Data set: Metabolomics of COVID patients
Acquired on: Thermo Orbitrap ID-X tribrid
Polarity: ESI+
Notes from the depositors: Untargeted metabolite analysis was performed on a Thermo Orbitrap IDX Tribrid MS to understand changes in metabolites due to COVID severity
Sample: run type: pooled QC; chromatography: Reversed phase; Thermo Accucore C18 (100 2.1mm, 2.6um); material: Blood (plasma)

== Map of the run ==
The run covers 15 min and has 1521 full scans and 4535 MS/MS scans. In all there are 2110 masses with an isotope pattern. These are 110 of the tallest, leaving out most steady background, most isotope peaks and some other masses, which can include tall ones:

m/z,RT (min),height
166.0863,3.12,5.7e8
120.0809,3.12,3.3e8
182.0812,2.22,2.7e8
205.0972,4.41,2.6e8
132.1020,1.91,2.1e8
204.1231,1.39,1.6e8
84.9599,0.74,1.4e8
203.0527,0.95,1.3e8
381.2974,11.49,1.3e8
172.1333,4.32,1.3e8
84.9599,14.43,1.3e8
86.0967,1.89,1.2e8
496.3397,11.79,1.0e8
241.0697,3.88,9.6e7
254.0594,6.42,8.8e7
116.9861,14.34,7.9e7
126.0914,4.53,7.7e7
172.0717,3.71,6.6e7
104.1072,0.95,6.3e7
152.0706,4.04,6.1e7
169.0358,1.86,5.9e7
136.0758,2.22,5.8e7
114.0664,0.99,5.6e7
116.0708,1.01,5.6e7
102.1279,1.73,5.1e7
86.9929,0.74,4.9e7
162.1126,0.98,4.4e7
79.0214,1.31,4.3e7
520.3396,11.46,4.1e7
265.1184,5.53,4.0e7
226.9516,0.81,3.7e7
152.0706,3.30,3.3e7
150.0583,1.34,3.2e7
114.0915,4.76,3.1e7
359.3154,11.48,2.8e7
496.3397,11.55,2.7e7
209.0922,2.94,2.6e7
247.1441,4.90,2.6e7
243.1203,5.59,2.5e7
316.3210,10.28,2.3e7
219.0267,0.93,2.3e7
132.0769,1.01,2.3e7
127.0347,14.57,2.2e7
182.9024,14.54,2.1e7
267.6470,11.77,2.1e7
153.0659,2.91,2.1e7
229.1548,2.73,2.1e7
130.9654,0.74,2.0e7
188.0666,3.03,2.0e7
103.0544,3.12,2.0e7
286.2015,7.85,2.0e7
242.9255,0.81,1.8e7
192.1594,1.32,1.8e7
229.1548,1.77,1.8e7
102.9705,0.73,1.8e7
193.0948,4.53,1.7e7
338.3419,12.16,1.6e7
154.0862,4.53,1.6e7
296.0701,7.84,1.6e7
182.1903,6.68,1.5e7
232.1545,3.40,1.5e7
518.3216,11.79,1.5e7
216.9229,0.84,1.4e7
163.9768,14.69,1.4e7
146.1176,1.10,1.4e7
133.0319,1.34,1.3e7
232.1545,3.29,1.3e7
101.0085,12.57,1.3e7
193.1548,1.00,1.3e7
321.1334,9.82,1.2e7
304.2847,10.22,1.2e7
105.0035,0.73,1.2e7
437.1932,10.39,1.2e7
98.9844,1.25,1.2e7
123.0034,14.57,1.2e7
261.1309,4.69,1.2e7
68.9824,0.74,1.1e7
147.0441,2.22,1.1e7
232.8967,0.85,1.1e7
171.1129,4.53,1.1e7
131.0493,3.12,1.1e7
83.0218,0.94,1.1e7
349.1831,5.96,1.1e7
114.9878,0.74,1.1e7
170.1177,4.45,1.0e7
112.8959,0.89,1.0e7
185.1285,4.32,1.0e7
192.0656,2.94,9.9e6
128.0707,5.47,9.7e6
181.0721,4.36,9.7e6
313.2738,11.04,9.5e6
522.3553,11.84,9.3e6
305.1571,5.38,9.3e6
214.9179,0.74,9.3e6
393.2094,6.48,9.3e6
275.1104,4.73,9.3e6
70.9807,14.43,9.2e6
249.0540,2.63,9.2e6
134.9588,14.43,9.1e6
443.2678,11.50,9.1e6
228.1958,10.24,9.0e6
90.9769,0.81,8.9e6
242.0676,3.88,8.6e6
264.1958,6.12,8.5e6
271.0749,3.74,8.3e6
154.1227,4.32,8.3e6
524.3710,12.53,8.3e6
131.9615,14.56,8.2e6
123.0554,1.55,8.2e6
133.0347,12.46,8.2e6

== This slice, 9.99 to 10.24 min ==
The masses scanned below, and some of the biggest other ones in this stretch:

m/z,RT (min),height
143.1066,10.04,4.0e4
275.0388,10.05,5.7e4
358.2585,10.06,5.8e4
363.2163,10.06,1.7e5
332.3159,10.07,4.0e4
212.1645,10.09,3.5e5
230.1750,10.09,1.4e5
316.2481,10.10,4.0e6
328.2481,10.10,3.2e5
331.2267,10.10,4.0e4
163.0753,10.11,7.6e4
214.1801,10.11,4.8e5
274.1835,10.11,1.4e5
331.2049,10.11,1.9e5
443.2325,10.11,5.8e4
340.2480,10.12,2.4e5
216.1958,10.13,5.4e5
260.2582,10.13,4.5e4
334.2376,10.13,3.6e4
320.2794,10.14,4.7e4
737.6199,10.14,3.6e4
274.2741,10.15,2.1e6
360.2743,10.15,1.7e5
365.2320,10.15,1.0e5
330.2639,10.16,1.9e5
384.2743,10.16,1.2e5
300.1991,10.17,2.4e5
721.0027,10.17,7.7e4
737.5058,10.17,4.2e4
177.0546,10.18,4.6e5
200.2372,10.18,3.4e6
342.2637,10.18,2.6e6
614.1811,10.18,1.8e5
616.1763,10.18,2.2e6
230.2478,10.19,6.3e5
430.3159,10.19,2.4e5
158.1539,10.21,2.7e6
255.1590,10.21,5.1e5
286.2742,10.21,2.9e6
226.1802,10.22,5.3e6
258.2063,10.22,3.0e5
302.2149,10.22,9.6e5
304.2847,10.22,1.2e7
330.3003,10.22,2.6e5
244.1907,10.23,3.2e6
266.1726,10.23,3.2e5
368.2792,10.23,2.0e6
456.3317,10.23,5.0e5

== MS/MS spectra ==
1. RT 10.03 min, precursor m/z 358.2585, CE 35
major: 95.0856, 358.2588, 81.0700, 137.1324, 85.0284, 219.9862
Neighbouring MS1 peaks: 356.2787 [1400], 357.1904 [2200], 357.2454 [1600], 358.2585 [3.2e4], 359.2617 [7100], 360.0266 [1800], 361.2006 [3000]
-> Composition C19H36NO5+; not identified further. Estimated probability 0.94.
Assigned peaks:
- 81.0700: C6H9+
- 85.0284: C4H5O2+
- 95.0856: C7H11+
- 137.1324: C10H17+
- 358.2588: precursor

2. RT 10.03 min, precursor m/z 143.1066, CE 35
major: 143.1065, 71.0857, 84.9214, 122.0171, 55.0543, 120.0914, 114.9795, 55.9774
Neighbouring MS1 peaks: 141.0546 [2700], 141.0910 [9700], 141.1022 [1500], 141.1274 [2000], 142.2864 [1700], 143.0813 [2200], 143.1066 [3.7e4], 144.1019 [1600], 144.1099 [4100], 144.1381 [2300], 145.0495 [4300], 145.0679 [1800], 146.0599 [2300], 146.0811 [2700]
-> Best ion formula, uncertain: C8H15O2+.

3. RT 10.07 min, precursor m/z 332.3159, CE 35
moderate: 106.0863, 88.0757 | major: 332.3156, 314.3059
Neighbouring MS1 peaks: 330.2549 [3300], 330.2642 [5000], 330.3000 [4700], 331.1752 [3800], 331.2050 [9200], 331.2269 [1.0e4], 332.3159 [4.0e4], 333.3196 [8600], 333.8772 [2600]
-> C19H42NO3+; most likely C19H41NO3 as [M+H]+. No structure assigned. Estimated probability 0.72.
Assigned peaks:
- 88.0757: C4H10NO+
- 106.0863: C4H12NO2+
- 314.3059: C19H40NO2+ (H2O lost)
- 332.3156: precursor

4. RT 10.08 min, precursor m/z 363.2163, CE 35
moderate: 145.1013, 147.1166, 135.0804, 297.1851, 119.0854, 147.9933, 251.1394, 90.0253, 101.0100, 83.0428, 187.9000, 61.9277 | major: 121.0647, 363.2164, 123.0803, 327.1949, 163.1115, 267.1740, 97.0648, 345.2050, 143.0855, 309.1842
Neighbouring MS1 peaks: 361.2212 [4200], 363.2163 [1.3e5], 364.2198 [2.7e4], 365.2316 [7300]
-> Composition C21H31O5+; not identified further. Estimated probability 1.00. Likely class: Steroids and steroid derivatives.
Assigned peaks:
- 97.0648: C6H9O+
- 119.0854: C9H11+
- 121.0647: C8H9O+
- 123.0803: C8H11O+
- 135.0804: C9H11O+
- 143.0855: C11H11+
- 145.1013: C11H13+
- 147.1166: C11H15+
- 163.1115: C11H15O+
- 267.1740: C19H23O+
- 297.1851: C20H25O2+
- 309.1842: C21H25O2+ (3 H2O lost)
- 327.1949: C21H27O3+ (2 H2O lost)
- 363.2164: precursor

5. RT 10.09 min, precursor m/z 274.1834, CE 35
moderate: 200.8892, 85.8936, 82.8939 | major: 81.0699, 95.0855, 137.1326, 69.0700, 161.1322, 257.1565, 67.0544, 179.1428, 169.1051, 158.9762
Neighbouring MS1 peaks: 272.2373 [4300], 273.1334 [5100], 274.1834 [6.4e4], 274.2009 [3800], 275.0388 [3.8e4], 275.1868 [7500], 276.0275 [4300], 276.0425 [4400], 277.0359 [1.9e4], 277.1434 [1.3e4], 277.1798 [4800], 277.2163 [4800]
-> Best ion formula, uncertain: C14H28NO2S+. Estimated probability 0.56.
Assigned peaks:
- 67.0544: C5H7+
- 69.0700: C5H9+
- 81.0699: C6H9+ (C8H19NO2S lost)
- 95.0855: C7H11+ (C7H17NO2S lost)
- 137.1326: C10H17+ (C4H11NO2S lost)
- 161.1322: C12H17+
- 169.1051: C10H17S+ (C4H11NO2 lost)
- 179.1428: C12H19O+
- 257.1565: C14H25O2S+ (NH3 lost)

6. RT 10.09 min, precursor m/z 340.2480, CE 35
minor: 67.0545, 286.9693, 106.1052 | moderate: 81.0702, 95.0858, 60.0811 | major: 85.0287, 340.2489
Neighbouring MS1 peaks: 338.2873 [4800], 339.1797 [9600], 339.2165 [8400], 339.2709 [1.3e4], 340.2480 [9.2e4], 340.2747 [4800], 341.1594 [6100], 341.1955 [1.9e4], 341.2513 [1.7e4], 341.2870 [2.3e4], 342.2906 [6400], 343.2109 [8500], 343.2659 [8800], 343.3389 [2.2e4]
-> Composition C19H34NO4+; not identified further. Estimated probability 1.00. Likely class: Fatty Acyls.
Assigned peaks:
- 60.0811: C3H10N+
- 67.0545: C5H7+
- 81.0702: C6H9+
- 85.0287: C4H5O2+
- 95.0858: C7H11+
- 340.2489: precursor

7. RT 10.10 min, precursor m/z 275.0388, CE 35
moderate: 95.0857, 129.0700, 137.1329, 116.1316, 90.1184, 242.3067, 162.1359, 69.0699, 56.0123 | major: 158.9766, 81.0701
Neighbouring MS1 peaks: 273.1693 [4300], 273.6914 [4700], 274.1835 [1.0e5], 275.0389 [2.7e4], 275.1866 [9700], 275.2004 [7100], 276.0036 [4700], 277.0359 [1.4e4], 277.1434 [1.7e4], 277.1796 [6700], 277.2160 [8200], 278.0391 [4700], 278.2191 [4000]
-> Best ion formula, uncertain: C16H13Cl2+. Estimated probability 0.72.
Assigned peaks:
- 69.0699: C5H9+
- 81.0701: C6H9+ (C10H4Cl2 lost)
- 129.0700: C10H9+ (C6H4Cl2 lost)
- 158.9766: C7H5Cl2+ (C9H8 lost)

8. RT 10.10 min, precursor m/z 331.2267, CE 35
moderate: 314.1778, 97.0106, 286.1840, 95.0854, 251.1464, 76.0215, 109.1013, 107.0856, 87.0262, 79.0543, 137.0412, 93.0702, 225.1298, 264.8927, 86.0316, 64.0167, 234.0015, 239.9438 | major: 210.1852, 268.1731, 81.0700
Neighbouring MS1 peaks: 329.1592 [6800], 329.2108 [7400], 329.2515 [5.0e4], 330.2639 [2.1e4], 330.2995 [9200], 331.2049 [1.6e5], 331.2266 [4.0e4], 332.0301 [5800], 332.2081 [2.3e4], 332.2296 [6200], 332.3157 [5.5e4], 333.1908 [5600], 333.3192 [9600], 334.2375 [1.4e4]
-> Best ion formula, uncertain: C21H31O3+. This spectrum alone may not be enough to confirm it. Much of the strong signal is not assigned to this ion. The spectrum may be mixed.

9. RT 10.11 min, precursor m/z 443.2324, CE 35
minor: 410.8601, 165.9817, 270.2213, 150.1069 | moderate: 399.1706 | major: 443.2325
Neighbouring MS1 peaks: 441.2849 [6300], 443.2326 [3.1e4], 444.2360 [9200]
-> Best ion formula, uncertain: C28H31N2O3+.

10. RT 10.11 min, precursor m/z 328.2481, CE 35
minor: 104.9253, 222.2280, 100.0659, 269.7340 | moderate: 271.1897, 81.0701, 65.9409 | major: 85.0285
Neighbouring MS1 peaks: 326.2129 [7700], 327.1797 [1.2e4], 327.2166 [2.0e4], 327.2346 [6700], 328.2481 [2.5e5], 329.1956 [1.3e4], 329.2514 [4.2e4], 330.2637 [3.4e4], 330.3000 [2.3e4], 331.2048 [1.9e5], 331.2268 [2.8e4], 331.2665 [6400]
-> Composition C18H34NO4+; not identified further. Estimated probability 0.93.
Assigned peaks:
- 81.0701: C6H9+
- 85.0285: C4H5O2+
- 271.1897: C15H27O4+ (C3H7N lost)

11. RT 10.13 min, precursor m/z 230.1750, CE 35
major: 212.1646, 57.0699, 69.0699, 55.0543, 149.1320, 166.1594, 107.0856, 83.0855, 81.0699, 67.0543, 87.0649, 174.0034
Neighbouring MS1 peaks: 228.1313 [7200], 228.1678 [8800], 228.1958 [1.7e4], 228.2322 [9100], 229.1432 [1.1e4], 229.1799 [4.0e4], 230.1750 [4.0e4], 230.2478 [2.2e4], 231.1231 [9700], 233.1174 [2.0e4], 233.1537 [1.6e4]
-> C12H24NO3+; most likely C12H23NO3 as [M+H]+. No structure assigned. Estimated probability 0.94.
Assigned peaks:
- 55.0543: C4H7+ (C8H17NO3 lost)
- 57.0699: C4H9+ (C8H15NO3 lost)
- 67.0543: C5H7+ (C7H17NO3 lost)
- 69.0699: C5H9+ (C7H15NO3 lost)
- 81.0699: C6H9+ (C6H15NO3 lost)
- 83.0855: C6H11+ (C6H13NO3 lost)
- 107.0856: C8H11+
- 149.1320: C11H17+
- 166.1594: C11H20N+ (CH2O2 + H2O lost)
- 212.1646: C12H22NO2+ (H2O lost)

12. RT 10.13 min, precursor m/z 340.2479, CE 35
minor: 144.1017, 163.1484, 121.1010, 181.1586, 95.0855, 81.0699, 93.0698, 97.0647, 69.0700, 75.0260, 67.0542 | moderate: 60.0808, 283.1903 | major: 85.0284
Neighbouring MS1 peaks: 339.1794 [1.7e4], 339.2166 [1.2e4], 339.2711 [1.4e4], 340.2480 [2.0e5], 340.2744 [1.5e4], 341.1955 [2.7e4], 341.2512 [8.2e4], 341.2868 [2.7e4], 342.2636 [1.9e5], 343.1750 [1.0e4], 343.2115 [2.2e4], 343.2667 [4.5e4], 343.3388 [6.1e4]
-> Composition C19H34NO4+; not identified further. Estimated probability 1.00. Likely class: Fatty Acyls.
Assigned peaks:
- 60.0808: C3H10N+
- 85.0284: C4H5O2+
- 283.1903: C16H27O4+ (C3H7N lost)

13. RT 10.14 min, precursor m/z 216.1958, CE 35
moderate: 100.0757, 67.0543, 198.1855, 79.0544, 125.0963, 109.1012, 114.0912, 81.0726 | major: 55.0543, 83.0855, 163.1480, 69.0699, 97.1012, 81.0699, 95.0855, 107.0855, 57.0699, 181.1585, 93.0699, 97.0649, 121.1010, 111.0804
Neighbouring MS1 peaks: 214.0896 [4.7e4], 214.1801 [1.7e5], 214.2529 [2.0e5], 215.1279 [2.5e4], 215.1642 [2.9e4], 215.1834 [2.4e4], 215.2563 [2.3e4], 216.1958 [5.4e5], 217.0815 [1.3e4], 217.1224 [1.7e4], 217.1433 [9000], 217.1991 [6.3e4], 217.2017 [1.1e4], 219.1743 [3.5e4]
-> Composition C12H26NO2+; not identified further. Estimated probability 1.00. Likely class: Fatty Acyls.
Assigned peaks:
- 55.0543: C4H7+ (C8H19NO2 lost)
- 57.0699: C4H9+ (C8H17NO2 lost)
- 67.0543: C5H7+
- 69.0699: C5H9+ (C7H17NO2 lost)
- 79.0544: C6H7+
- 81.0699: C6H9+
- 83.0855: C6H11+ (C6H15NO2 lost)
- 93.0699: C7H9+
- 95.0855: C7H11+
- 97.0649: C6H9O+
- 97.1012: C7H13+ (C5H13NO2 lost)
- 100.0757: C5H10NO+ (C7H16O lost)
- 107.0855: C8H11+
- 109.1012: C8H13+
- 111.0804: C7H11O+
- 114.0912: C6H12NO+ (C6H14O lost)
- 121.1010: C9H13+
- 163.1480: C12H19+ (2 H2O + NH3 lost)
- 181.1585: C12H21O+ (H2O + NH3 lost)
- 198.1855: C12H24NO+ (H2O lost)

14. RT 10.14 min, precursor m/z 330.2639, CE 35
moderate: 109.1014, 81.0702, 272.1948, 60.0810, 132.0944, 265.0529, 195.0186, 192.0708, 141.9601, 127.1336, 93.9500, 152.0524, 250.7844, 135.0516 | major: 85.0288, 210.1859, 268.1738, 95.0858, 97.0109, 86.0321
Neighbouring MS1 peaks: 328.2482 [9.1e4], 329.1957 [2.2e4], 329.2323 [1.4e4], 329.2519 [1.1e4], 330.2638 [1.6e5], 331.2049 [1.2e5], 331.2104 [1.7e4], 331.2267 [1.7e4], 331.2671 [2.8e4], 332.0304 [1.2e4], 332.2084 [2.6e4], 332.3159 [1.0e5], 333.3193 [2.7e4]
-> Probably CAR 11:0, C18H35NO4, as [M+H]+. Estimated probability 0.73.
Assigned peaks:
- 60.0810: C3H10N+
- 81.0702: C6H9+
- 85.0288: C4H5O2+
- 95.0858: C7H11+
- 109.1014: C8H13+
- 210.1859: C13H24NO+ (C5H12O3 lost)

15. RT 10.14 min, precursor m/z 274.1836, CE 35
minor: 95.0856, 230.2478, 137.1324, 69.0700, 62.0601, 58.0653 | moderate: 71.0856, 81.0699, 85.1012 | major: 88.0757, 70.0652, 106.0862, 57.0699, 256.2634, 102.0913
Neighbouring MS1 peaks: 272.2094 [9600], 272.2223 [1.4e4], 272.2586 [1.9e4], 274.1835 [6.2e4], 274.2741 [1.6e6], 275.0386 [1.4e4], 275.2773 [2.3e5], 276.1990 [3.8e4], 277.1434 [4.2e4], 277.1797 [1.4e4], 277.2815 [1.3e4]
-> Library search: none. Candidate ion formulas, none certain: C14H28NO2S+, score 0.97. Top candidate: [M+H]+ of C14H27NO2S. Under C14H28NO2S+: assigned ions: 137.1324 C10H17+, 106.0862 C4H12NO2+, 102.0913 C5H12NO+, 95.0856 C7H11+, 88.0757 C4H10NO+, 85.1012 C6H13+, 81.0699 C6H9+, 71.0856 C5H11+, 70.0652 C4H8N+, 69.0700 C5H9+, 57.0699 C4H9+. The spectrum may be mixed.

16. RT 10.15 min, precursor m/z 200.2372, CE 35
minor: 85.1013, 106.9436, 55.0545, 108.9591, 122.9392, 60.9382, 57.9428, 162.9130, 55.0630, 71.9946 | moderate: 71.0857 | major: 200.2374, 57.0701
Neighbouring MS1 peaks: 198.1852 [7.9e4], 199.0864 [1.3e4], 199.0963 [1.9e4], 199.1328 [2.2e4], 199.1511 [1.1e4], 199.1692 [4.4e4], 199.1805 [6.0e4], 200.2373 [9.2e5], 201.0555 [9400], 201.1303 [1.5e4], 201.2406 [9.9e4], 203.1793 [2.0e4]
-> Composition C13H30N+; not identified further. Estimated probability 1.00. Likely class: Organonitrogen compounds.
Assigned peaks:
- 57.0701: C4H9+ (C9H21N lost)
- 71.0857: C5H11+ (C8H19N lost)
- 85.1013: C6H13+ (C7H17N lost)
- 200.2374: precursor

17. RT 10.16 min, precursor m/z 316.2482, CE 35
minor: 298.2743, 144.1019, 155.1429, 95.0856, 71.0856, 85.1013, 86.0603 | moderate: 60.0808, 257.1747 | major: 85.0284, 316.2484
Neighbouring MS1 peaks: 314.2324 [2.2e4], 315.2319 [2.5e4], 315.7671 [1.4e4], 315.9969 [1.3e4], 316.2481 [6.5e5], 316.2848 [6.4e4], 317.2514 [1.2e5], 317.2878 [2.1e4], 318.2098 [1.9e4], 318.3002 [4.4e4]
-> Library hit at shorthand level: CAR 10:0 | C17H33NO4 | [M+H]+. Class: acylcarnitine.
Assigned peaks:
- 60.0808: C3H10N+
- 71.0856: C5H11+
- 85.0284: C4H5O2+
- 85.1013: C6H13+
- 95.0856: C7H11+
- 144.1019: C7H14NO2+ (C10H20O2 lost)
- 155.1429: C10H19O+ (C7H15NO3 lost)
- 257.1747: C14H25O4+ (C3H9N lost)
- 316.2484: precursor

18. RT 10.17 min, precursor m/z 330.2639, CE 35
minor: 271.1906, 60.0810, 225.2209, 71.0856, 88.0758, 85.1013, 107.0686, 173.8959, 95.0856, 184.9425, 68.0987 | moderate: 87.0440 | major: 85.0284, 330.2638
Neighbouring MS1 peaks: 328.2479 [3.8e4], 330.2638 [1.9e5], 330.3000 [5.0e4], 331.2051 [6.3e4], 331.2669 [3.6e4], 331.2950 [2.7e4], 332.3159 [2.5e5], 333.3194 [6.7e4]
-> Lipid: CAR 11:0 (C18H35NO4, [M+H]+).
Assigned peaks:
- 60.0810: C3H10N+
- 85.0284: C4H5O2+
- 87.0440: C4H7O2+
- 271.1906: C15H27O4+ (C3H9N lost)
- 330.2638: precursor

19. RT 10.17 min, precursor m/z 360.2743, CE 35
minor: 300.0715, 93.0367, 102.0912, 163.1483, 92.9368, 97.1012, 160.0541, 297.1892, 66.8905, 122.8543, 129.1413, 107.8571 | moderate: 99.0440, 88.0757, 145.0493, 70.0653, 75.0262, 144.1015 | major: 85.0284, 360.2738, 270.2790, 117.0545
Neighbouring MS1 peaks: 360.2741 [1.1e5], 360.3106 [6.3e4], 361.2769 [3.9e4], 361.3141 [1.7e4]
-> Lipid: CAR 12:0;O (C19H37NO5, [M+H]+).
Assigned peaks:
- 70.0653: C4H8N+
- 85.0284: C4H5O2+
- 88.0757: C4H10NO+
- 99.0440: C5H7O2+
- 102.0912: C5H12NO+
- 117.0545: C5H9O3+
- 144.1015: C7H14NO2+
- 145.0493: C6H9O4+
- 270.2790: C17H36NO+ (C2H2O4 lost)
- 360.2738: precursor

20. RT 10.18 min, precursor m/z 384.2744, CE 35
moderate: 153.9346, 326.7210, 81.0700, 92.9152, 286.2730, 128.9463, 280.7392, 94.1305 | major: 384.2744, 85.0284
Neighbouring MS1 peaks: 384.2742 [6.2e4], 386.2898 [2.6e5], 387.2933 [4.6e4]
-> Best ion formula, uncertain: C21H38NO5+. Estimated probability 0.77.
Assigned peaks:
- 81.0700: C6H9+
- 85.0284: C4H5O2+
- 384.2744: precursor

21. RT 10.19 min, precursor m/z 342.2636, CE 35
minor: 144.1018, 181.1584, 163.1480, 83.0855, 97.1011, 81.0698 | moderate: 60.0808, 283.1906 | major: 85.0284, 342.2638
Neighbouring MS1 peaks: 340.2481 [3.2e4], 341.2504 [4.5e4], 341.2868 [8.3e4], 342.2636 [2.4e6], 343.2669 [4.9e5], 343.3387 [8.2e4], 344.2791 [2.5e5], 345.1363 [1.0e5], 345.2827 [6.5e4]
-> CAR 12:1, C19H35NO4, [M+H]+; acylcarnitine by its class-specific fragments.
Assigned peaks:
- 60.0808: C3H10N+
- 85.0284: C4H5O2+
- 283.1906: C16H27O4+ (C3H9N lost)
- 342.2638: precursor

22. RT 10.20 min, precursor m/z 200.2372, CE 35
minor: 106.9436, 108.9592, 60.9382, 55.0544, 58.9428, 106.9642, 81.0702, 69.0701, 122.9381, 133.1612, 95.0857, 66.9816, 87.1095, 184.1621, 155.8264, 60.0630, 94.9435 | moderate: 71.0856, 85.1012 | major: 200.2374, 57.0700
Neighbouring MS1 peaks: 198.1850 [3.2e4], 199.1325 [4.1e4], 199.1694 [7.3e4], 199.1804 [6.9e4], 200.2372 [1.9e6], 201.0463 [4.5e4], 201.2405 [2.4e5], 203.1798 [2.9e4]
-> Composition C13H30N+; not identified further. Estimated probability 1.00. Likely class: Organonitrogen compounds.
Assigned peaks:
- 57.0700: C4H9+ (C9H21N lost)
- 71.0856: C5H11+ (C8H19N lost)
- 85.1012: C6H13+ (C7H17N lost)
- 200.2374: precursor

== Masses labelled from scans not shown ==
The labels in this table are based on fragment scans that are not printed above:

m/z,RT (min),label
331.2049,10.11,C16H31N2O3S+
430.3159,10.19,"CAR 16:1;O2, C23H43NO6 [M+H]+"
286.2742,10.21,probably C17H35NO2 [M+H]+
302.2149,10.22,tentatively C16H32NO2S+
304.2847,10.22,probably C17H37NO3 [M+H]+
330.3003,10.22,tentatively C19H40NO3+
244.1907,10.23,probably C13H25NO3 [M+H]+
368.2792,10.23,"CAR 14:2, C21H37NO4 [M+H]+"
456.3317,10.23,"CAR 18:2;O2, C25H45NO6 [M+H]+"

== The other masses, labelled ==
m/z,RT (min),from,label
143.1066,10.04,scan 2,tentatively C8H15O2+
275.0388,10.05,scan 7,tentatively C16H13Cl2+
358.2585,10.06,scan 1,C19H36NO5+
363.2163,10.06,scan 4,C21H31O5+
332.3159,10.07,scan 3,probably C19H41NO3 [M+H]+
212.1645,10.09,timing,probably [M+H-H2O]+ of the molecule that gives 230.1750 (C12H23NO3)
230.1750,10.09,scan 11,probably C12H23NO3 [M+H]+
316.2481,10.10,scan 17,"putatively CAR 10:0, C17H33NO4 [M+H]+"
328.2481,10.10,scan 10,C18H34NO4+
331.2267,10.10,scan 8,tentatively C21H31O3+ (the spectrum may be mixed)
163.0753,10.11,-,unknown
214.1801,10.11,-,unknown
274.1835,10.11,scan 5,tentatively C14H28NO2S+
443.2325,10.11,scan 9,tentatively C28H31N2O3+
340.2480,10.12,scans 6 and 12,C19H34NO4+
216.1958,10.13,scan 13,C12H26NO2+
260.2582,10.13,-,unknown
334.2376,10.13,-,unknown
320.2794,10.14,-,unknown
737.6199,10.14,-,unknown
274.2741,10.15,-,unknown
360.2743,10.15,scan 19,"CAR 12:0;O, C19H37NO5 [M+H]+"
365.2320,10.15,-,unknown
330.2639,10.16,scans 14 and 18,"likely CAR 11:0, C18H35NO4 [M+H]+"
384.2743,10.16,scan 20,tentatively C21H38NO5+
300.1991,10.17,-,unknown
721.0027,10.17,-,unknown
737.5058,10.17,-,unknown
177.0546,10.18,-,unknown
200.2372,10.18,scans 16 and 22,C13H30N+
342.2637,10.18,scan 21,"CAR 12:1, C19H35NO4 [M+H]+"
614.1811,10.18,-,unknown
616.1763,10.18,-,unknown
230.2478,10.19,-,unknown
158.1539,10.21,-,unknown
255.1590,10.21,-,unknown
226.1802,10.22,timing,probably [M+H-H2O]+ of the molecule that gives 244.1907 (C13H25NO3)
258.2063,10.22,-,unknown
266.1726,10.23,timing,probably [M+Na]+ of the molecule that gives 244.1907 (C13H25NO3)

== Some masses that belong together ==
- At 10.09 min, 2 masses probably come from one molecule, C12H23NO3: 230.1750 [M+H]+ and 212.1645 [M+H-H2O]+.
- At 10.23 min, 3 masses probably come from one molecule, C13H25NO3: 244.1907 [M+H]+, 266.1726 [M+Na]+ and 226.1802 [M+H-H2O]+.